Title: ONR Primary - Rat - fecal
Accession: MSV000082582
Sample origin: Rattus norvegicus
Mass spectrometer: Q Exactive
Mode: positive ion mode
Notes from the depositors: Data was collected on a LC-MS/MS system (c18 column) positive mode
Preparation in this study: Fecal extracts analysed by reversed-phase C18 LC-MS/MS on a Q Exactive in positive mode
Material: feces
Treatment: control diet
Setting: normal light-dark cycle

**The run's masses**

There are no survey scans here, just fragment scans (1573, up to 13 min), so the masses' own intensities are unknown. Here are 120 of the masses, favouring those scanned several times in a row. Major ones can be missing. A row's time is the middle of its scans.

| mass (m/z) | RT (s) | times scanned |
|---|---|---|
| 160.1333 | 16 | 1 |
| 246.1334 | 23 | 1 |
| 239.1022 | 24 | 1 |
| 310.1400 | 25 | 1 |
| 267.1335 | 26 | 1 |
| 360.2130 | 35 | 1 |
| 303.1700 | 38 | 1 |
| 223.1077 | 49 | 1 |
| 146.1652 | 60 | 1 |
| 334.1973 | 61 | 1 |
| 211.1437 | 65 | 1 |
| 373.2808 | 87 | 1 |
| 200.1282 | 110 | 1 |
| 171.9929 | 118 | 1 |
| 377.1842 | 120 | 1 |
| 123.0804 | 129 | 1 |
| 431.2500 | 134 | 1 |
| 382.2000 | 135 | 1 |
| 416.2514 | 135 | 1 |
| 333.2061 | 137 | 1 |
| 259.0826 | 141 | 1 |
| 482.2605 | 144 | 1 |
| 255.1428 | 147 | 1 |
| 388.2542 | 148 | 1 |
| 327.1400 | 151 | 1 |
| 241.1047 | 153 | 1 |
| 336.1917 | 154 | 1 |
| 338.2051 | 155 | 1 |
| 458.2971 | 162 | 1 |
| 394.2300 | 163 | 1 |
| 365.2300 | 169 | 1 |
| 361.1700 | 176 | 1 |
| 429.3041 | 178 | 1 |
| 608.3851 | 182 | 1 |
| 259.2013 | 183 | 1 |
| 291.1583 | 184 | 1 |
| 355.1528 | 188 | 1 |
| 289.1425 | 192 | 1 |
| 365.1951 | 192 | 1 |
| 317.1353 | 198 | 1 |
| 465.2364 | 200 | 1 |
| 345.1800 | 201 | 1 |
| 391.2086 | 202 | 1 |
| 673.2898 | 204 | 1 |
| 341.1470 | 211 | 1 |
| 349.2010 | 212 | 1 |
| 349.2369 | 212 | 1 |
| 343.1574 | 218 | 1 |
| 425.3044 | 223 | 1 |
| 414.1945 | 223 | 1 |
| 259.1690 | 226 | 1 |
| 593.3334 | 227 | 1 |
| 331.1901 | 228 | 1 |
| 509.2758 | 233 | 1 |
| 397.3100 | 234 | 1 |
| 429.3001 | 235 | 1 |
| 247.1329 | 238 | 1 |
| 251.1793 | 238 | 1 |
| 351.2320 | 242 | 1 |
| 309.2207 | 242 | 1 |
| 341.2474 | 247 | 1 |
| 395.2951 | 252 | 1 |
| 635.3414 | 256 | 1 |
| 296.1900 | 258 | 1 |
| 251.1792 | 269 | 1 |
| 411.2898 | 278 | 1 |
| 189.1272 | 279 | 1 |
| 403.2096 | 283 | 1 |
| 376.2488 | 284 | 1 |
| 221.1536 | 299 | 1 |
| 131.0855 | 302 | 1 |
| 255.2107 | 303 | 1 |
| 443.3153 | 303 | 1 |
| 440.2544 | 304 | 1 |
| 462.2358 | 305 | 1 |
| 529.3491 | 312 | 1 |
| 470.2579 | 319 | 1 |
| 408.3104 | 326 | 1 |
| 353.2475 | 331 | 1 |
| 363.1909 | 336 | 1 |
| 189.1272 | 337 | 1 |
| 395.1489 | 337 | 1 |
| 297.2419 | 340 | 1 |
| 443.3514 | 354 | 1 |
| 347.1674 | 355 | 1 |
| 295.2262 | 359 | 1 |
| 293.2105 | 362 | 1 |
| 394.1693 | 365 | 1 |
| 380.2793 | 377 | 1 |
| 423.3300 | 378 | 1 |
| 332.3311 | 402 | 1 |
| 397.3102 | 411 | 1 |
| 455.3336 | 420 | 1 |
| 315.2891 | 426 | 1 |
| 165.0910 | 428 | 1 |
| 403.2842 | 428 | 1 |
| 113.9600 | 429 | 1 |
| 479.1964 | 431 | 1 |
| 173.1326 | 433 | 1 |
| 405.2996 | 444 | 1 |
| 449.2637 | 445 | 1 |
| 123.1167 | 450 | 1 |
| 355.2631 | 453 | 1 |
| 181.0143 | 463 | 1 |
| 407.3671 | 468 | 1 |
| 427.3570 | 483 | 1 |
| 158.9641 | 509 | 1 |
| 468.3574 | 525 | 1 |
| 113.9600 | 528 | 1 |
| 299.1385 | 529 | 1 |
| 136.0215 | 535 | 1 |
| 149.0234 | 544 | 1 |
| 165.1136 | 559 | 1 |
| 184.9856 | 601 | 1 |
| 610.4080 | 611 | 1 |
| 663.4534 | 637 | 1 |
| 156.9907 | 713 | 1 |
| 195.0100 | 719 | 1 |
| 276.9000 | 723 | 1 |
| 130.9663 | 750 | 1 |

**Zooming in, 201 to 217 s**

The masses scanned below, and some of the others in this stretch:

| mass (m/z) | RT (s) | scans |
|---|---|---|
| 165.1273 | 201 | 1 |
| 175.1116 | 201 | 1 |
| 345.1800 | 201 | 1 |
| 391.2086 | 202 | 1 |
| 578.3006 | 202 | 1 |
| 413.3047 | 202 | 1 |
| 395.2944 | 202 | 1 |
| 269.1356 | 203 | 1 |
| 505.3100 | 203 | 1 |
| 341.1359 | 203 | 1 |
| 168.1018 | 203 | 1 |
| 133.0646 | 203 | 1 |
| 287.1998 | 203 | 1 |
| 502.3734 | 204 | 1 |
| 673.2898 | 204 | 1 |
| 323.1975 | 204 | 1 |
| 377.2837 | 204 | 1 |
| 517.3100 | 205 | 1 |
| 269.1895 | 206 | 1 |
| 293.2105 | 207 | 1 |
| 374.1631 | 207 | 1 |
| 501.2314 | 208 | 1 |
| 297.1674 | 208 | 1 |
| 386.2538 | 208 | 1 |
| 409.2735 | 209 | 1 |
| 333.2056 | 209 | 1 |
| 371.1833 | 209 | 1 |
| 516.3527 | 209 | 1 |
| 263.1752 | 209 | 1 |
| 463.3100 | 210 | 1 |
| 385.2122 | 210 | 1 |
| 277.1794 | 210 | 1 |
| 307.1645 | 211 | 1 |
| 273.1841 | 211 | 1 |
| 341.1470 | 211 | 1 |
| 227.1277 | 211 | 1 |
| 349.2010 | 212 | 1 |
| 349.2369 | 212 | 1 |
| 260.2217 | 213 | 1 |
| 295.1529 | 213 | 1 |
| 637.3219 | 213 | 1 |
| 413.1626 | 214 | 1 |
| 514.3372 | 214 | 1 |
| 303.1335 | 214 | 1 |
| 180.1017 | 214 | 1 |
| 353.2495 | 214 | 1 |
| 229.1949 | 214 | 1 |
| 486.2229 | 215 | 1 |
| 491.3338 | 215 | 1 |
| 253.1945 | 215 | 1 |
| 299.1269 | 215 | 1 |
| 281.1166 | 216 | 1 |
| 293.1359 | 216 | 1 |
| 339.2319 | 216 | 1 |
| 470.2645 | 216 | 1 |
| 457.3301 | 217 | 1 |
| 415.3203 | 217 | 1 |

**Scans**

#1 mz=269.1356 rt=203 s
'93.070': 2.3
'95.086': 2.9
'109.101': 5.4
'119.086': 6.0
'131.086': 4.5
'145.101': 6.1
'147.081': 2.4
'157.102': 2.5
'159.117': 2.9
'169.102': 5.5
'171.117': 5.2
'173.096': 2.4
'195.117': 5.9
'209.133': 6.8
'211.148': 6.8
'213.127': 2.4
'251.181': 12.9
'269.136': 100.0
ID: Best ion formula, uncertain: C12H22NaO5+. This spectrum alone may not be enough to confirm it.

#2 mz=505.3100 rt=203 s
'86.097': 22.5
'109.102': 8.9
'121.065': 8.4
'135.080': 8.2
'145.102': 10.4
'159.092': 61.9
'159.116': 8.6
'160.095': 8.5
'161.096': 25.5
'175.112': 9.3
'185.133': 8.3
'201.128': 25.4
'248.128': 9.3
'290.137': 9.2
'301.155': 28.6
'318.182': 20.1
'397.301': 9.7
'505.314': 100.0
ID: Small ions: 159.092 C10H11N2+, 145.102 C11H13+, 135.080 C9H11O+, 121.065 C8H9O+, 109.102 C8H13+, 86.097 C5H12N+.

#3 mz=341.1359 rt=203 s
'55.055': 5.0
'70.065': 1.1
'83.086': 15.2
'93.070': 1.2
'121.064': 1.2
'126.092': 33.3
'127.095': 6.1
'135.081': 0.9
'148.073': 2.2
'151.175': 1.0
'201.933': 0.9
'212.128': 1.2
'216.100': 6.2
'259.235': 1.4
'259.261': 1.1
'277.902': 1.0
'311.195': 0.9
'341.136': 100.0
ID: Small ions: 126.092 C7H12NO+, 83.086 C6H11+, 55.055 C4H7+.

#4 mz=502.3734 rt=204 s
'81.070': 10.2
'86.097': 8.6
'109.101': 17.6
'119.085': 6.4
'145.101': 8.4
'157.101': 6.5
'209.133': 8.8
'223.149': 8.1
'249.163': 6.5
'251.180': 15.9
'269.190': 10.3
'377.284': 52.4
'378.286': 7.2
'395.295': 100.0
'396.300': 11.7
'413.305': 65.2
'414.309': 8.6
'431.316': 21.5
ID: C27H52NO7+; most likely C27H48O7 as [M+NH4]+. No structure assigned. Much of the strong signal is not assigned to this ion.

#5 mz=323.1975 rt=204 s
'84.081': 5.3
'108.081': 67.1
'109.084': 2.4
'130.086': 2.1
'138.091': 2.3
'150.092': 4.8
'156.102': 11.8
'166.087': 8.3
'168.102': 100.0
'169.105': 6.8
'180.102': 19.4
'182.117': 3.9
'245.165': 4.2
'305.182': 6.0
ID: Best ion formula, uncertain: C17H27N2O4+. (p = 0.64).
Peak formulas, by exact mass: 84.081: C5H10N+ | 108.081: C7H10N+ | 150.092: C9H12NO+ | 156.102: C8H14NO2+ | 166.087: C9H12NO2+ | 168.102: C9H14NO2+ | 180.102: C10H14NO2+ | 245.165: C15H21N2O+ (C2H6O3 lost)

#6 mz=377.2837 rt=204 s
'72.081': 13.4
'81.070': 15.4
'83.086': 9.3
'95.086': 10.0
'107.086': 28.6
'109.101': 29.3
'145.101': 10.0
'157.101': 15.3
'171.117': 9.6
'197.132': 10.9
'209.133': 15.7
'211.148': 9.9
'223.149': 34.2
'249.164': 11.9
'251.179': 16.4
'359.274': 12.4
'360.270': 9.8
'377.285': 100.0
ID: Losses from the precursor: H2O to 359.274. Small ions: 171.117 C13H15+, 157.101 C12H13+, 145.101 C11H13+, 109.101 C8H13+, 107.086 C8H11+, 95.086 C7H11+, 83.086 C6H11+, 81.070 C6H9+, 72.081 C4H10N+.

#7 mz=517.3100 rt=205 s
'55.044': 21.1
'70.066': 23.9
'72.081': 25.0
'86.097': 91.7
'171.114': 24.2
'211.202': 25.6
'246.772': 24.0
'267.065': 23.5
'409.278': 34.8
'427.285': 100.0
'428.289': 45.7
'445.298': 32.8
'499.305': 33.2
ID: Small ions: 86.097 C5H12N+, 72.081 C4H10N+, 70.066 C4H8N+.

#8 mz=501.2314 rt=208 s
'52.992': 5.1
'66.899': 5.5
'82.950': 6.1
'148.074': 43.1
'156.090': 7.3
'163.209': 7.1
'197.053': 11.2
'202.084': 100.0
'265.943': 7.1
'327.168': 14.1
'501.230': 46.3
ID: Candidate ion formulas, none certain: C23H34N4NaO7+, score 0.09.

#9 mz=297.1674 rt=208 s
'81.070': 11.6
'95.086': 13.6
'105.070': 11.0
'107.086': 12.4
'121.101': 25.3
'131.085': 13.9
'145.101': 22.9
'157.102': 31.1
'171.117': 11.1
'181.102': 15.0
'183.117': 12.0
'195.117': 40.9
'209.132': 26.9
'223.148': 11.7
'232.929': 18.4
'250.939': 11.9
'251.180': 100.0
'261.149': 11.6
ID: Best ion formula, uncertain: C14H26NaO5+. This spectrum alone may not be enough to confirm it.

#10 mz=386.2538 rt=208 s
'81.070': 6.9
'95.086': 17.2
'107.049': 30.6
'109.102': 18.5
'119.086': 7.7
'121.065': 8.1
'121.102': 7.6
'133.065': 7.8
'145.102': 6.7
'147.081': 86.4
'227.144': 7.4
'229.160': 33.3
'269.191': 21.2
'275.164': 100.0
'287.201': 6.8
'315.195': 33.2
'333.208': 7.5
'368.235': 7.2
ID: C20H36NO6+; most likely C20H32O6 as [M+NH4]+. No structure assigned. A better scan would help confirm this. (p = 0.72).
Peak formulas, by exact mass: 81.070: C6H9+ | 95.086: C7H11+ | 107.049: C7H7O+ | 109.102: C8H13+ | 119.086: C9H11+ | 121.065: C8H9O+ | 121.102: C9H13+ | 133.065: C9H9O+ | 145.102: C11H13+ | 147.081: C10H11O+ | 269.191: C19H25O+ | 275.164: C17H23O3+ | 287.201: C19H27O2+ | 315.195: C20H27O3+

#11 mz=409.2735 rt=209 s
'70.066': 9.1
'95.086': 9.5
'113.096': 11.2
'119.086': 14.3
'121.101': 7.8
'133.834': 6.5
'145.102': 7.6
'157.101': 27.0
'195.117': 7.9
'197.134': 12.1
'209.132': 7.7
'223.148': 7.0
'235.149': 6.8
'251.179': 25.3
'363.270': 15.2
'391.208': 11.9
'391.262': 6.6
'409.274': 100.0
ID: Small ions: 157.101 C12H13+, 121.101 C9H13+, 119.086 C9H11+, 113.096 C7H13O+, 95.086 C7H11+, 70.066 C4H8N+.

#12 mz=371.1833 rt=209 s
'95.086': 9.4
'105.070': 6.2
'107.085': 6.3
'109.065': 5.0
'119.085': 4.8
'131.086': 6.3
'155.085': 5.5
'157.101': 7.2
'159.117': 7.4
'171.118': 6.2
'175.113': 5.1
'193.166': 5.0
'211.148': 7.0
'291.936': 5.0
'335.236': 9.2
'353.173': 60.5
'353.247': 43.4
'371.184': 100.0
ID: C20H28NaO5+; most likely C20H28O5 as [M+Na]+. No structure assigned. (p = 0.89).
Peak formulas, by exact mass: 95.086: C7H11+ | 105.070: C8H9+ | 107.085: C8H11+ | 109.065: C7H9O+ | 119.085: C9H11+ | 131.086: C10H11+ | 155.085: C12H11+ | 157.101: C12H13+ | 159.117: C12H15+ | 175.113: C12H15O+ | 211.148: C16H19+ | 353.173: C20H26NaO4+ (H2O lost) | 371.184: precursor

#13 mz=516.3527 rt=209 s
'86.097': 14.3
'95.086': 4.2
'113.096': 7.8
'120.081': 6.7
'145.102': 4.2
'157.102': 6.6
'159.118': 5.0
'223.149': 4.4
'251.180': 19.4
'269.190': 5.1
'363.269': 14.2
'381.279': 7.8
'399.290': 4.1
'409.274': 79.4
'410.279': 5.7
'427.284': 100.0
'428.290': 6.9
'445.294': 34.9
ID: C27H50NO8+; most likely C27H46O8 as [M+NH4]+. No structure assigned. (p = 0.87).
Peak formulas, by exact mass: 95.086: C7H11+ | 113.096: C7H13O+ | 145.102: C11H13+ | 157.102: C12H13+ | 159.118: C12H15+ | 223.149: C17H19+ | 251.180: C19H23+ | 269.190: C19H25O+ | 381.279: C26H37O2+ | 399.290: C26H39O3+ | 427.284: C27H39O4+

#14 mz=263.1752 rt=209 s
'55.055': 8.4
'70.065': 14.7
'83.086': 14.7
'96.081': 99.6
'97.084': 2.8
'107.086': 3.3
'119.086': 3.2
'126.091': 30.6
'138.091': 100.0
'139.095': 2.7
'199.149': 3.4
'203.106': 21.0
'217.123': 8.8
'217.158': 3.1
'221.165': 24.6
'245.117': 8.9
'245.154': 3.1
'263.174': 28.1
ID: Best ion formula, uncertain: C15H23N2O2+. (p = 0.58).
Peak formulas, by exact mass: 55.055: C4H7+ | 70.065: C4H8N+ | 83.086: C6H11+ | 96.081: C6H10N+ | 126.091: C7H12NO+ | 138.091: C8H12NO+ | 203.106: C13H15O2+ (C2H8N2 lost) | 217.123: C14H17O2+ (CH6N2 lost) | 221.165: C13H21N2O+ (C2H2O lost) | 263.174: precursor

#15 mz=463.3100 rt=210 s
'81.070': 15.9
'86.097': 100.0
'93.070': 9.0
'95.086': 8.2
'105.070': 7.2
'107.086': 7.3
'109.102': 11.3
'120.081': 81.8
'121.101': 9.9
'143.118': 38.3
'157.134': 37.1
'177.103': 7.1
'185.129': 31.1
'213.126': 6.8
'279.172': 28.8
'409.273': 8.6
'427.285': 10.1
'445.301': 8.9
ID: Small ions: 157.134 C8H17N2O+, 121.101 C9H13+, 120.081 C8H10N+, 109.102 C8H13+, 107.086 C8H11+, 105.070 C8H9+, 95.086 C7H11+, 93.070 C7H9+, 86.097 C5H12N+, 81.070 C6H9+. Candidate ion formulas, none certain: C25H43N4O2S+, score 0.17.

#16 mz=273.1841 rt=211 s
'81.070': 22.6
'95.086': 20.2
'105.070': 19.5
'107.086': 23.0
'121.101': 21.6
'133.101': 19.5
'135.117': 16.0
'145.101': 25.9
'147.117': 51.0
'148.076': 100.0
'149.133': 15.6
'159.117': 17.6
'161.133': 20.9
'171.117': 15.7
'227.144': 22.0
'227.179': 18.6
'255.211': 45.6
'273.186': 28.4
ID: Best ion formula, uncertain: C18H25O2+. (p = 0.78).
Peak formulas, by exact mass: 81.070: C6H9+ | 95.086: C7H11+ | 105.070: C8H9+ | 107.086: C8H11+ | 121.101: C9H13+ | 133.101: C10H13+ | 135.117: C10H15+ | 145.101: C11H13+ | 147.117: C11H15+ | 149.133: C11H17+ | 159.117: C12H15+ | 161.133: C12H17+ | 171.117: C13H15+ | 227.144: C16H19O+ (C2H6O lost) | 227.179: C17H23+ (CH2O2 lost) | 273.186: precursor

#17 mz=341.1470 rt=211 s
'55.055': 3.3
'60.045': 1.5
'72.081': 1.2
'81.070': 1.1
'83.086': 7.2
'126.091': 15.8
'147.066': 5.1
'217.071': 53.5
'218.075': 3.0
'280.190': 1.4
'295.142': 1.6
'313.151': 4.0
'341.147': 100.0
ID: Best ion formula, uncertain: C17H22N2NaO4+. A better scan would help confirm this. (p = 0.78).
Peak formulas, by exact mass: 55.055: C4H7+ | 83.086: C6H11+ | 126.091: C7H12NO+ | 147.066: C6H11O4+ | 217.071: C10H12NNaO3+• | 341.147: precursor

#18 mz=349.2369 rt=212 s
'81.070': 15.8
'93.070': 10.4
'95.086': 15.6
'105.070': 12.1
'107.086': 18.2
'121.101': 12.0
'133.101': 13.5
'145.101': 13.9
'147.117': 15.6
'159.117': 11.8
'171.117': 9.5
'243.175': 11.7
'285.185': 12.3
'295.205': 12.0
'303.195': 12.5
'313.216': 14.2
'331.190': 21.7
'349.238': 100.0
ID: The ion is C21H33O4+. (p = 1.00).
Peak formulas, by exact mass: 81.070: C6H9+ | 93.070: C7H9+ | 95.086: C7H11+ | 105.070: C8H9+ | 107.086: C8H11+ | 121.101: C9H13+ | 133.101: C10H13+ | 145.101: C11H13+ | 147.117: C11H15+ | 159.117: C12H15+ | 171.117: C13H15+ | 243.175: C17H23O+ | 285.185: C19H25O2+ | 295.205: C21H27O+ (3 H2O lost) | 303.195: C19H27O3+ (C2H6O lost) | 313.216: C21H29O2+ (2 H2O lost) | 349.238: precursor

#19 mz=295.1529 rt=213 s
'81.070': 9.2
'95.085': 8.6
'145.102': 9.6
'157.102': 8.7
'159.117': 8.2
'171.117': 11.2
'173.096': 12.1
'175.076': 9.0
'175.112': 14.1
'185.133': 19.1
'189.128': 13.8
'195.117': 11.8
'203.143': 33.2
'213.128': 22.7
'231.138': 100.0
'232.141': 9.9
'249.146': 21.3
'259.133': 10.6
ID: Losses from the precursor: 2 H2O to 259.133, CH2O2 + H2O to 231.138. Candidate ion formulas, none certain: C16H23O5+, score 0.87. The first would be C16H22O5 as [M+H]+. If C16H23O5+: fragments: 259.133 C16H19O3+, 231.138 C15H19O2+, 213.128 C15H17O+, 203.143 C14H19O+, 195.117 C15H15+, 189.128 C13H17O+, 185.133 C14H17+, 175.112 C12H15O+, 175.076 C11H11O2+, 173.096 C12H13O+, 171.117 C13H15+, 159.117 C12H15+, 157.102 C12H13+, 145.102 C11H13+, 95.085 C7H11+, 81.070 C6H9+.

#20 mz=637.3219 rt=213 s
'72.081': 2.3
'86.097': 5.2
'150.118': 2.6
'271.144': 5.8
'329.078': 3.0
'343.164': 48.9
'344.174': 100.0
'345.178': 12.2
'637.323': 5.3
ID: Best ion formula, uncertain: C34H45N4O8+. Another ion of the same compound would help confirm this. (p = 0.62).
Peak formulas, by exact mass: 86.097: C5H12N+ | 271.144: C16H19N2O2+ | 343.164: C19H23N2O4+ | 344.174: C19H24N2O4+• | 637.323: precursor

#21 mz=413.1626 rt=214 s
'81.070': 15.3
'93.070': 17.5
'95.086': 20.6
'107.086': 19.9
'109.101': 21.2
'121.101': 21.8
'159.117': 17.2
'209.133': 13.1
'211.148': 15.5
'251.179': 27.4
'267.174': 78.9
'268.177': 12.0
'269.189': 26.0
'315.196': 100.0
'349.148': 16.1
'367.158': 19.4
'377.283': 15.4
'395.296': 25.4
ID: Best ion formula, uncertain: C20H29O7S+. (p = 0.76).
Peak formulas, by exact mass: 81.070: C6H9+ | 93.070: C7H9+ | 95.086: C7H11+ | 107.086: C8H11+ | 109.101: C8H13+ | 121.101: C9H13+ | 159.117: C12H15+ | 209.133: C16H17+ | 211.148: C16H19+ | 251.179: C19H23+ | 267.174: C19H23O+ | 315.196: C20H27O3+ (H2O4S lost) | 349.148: C19H25O4S+ (CH2O2 + H2O lost) | 367.158: C19H27O5S+ (CH2O2 lost)

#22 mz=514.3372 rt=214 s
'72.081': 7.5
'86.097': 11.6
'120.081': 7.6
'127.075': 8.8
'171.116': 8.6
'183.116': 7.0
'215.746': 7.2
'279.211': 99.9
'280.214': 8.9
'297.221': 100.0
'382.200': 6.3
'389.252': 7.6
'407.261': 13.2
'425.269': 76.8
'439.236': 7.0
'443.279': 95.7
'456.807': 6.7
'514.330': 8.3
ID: C27H48NO8+; most likely C27H44O8 as [M+NH4]+. No structure assigned. (p = 0.76).
Peak formulas, by exact mass: 127.075: C7H11O2+ | 171.116: C13H15+ | 183.116: C14H15+ | 279.211: C21H27+ | 425.269: C27H37O4+ | 443.279: C27H39O5+

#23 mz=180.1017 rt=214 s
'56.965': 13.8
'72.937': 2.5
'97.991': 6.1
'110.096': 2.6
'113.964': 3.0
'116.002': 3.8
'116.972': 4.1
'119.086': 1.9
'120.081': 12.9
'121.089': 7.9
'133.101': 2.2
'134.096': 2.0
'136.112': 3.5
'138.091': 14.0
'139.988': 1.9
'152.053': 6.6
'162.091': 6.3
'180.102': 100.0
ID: The ion is C10H14NO2+. (p = 0.99).
Peak formulas, by exact mass: 110.096: C7H12N+ (C3H2O2 lost) | 119.086: C9H11+ (CH3NO2 lost) | 120.081: C8H10N+ (C2H4O2 lost) | 121.089: C8H11N+• | 134.096: C9H12N+ (CH2O2 lost) | 136.112: C9H14N+ (CO2 lost) | 138.091: C8H12NO+ (C2H2O lost) | 162.091: C10H12NO+ (H2O lost) | 180.102: precursor

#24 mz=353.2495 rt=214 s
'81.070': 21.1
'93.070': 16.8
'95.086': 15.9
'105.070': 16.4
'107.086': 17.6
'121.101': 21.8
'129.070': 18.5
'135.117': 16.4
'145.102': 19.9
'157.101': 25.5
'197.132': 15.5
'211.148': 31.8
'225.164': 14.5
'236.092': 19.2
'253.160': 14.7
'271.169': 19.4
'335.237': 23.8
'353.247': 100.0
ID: Small ions: 157.101 C12H13+, 145.102 C11H13+, 135.117 C10H15+, 129.070 C10H9+, 121.101 C9H13+, 107.086 C8H11+, 105.070 C8H9+, 95.086 C7H11+, 93.070 C7H9+, 81.070 C6H9+.

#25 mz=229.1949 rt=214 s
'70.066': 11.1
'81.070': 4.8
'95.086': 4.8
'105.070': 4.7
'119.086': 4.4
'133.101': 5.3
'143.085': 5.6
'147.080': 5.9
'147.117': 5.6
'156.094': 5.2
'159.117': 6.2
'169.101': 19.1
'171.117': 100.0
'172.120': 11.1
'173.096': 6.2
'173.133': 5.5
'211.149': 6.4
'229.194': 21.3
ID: Small ions: 173.133 C13H17+, 171.117 C13H15+, 159.117 C12H15+, 147.117 C11H15+, 143.085 C11H11+, 133.101 C10H13+.

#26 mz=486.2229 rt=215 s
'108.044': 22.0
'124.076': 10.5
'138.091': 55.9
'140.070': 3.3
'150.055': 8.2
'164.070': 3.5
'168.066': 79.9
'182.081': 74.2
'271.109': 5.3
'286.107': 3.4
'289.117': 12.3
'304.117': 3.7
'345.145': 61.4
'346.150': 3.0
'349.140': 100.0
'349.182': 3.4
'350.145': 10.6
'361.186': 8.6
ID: Small ions: 168.066 C8H10NO3+, 138.091 C8H12NO+, 124.076 C7H10NO+, 108.044 C6H6NO+.

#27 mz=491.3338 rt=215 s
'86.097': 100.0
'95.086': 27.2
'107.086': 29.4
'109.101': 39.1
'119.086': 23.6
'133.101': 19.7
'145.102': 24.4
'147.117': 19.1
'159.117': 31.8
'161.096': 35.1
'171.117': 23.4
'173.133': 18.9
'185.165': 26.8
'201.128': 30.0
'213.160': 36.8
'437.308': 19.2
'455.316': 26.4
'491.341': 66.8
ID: Small ions: 173.133 C13H17+, 171.117 C13H15+, 159.117 C12H15+, 147.117 C11H15+, 145.102 C11H13+, 133.101 C10H13+, 119.086 C9H11+, 109.101 C8H13+, 107.086 C8H11+, 95.086 C7H11+, 86.097 C5H12N+. Candidate ion formulas, none certain: C24H47N2O8+, score 0.15; C25H51N2O3S2+, score 0.09.

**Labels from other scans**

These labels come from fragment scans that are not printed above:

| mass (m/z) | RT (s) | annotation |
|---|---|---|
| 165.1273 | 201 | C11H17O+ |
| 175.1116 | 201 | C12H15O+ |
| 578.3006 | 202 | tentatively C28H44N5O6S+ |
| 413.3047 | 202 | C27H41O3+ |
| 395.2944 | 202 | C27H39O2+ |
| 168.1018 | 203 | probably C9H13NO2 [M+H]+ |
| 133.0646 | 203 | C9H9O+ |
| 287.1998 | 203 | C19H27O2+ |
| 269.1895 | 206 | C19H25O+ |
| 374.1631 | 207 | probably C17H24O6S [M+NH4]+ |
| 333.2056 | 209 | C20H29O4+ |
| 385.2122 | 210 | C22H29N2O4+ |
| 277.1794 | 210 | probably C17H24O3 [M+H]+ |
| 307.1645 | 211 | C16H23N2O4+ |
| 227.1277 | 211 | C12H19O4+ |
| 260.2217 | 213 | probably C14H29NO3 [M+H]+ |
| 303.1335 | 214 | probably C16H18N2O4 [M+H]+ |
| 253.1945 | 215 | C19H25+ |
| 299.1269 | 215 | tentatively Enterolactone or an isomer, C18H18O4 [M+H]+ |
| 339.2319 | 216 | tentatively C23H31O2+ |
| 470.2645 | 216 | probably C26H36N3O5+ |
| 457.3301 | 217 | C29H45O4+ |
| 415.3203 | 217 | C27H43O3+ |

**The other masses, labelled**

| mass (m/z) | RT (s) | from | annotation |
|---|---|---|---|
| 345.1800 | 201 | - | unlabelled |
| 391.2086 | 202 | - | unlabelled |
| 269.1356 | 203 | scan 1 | tentatively C12H22NaO5+ |
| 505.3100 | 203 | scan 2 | unlabelled |
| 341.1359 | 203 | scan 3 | unlabelled |
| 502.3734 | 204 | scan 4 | probably C27H48O7 [M+NH4]+ (the spectrum may be mixed) |
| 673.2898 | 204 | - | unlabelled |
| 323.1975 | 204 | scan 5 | tentatively C17H27N2O4+ |
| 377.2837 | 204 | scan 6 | unlabelled |
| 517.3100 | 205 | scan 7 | unlabelled |
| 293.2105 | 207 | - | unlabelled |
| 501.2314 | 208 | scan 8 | unlabelled |
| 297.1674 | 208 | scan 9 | tentatively C14H26NaO5+ |
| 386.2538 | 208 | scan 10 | probably C20H32O6 [M+NH4]+ |
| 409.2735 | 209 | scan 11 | unlabelled |
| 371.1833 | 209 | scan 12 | probably C20H28O5 [M+Na]+ |
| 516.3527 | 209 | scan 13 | probably C27H46O8 [M+NH4]+ |
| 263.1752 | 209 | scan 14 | tentatively C15H23N2O2+ |
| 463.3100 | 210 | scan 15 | unlabelled |
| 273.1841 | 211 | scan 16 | tentatively C18H25O2+ |
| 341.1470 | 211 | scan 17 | tentatively C17H22N2NaO4+ |
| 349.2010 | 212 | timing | probably [M+H]+ of the molecule that gives 371.1833 (C20H28O5) |
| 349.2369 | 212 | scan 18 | C21H33O4+ |
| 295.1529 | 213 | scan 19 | unlabelled |
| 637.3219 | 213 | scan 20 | tentatively C34H45N4O8+ |
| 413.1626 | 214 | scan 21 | tentatively C20H29O7S+ |
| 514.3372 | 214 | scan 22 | probably C27H44O8 [M+NH4]+ |
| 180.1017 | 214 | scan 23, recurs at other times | C10H14NO2+ (perhaps background, or a peak's tail) |
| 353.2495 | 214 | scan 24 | unlabelled |
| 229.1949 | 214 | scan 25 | unlabelled |
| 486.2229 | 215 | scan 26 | unlabelled |
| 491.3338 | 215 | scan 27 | unlabelled |
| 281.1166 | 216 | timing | probably [M+H-H2O]+ of the molecule that gives 299.1269 (tentatively Enterolactone or an isomer) |
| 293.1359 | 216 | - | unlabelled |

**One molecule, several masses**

- At 209 s, 2 masses probably come from one molecule, C20H28O5: 371.1833 [M+Na]+ and 349.2010 [M+H]+.
- At 215 s, 2 masses probably come from one molecule, tentatively Enterolactone or an isomer (C18H18O4): 299.1269 [M+H]+ and 281.1166 [M+H-H2O]+.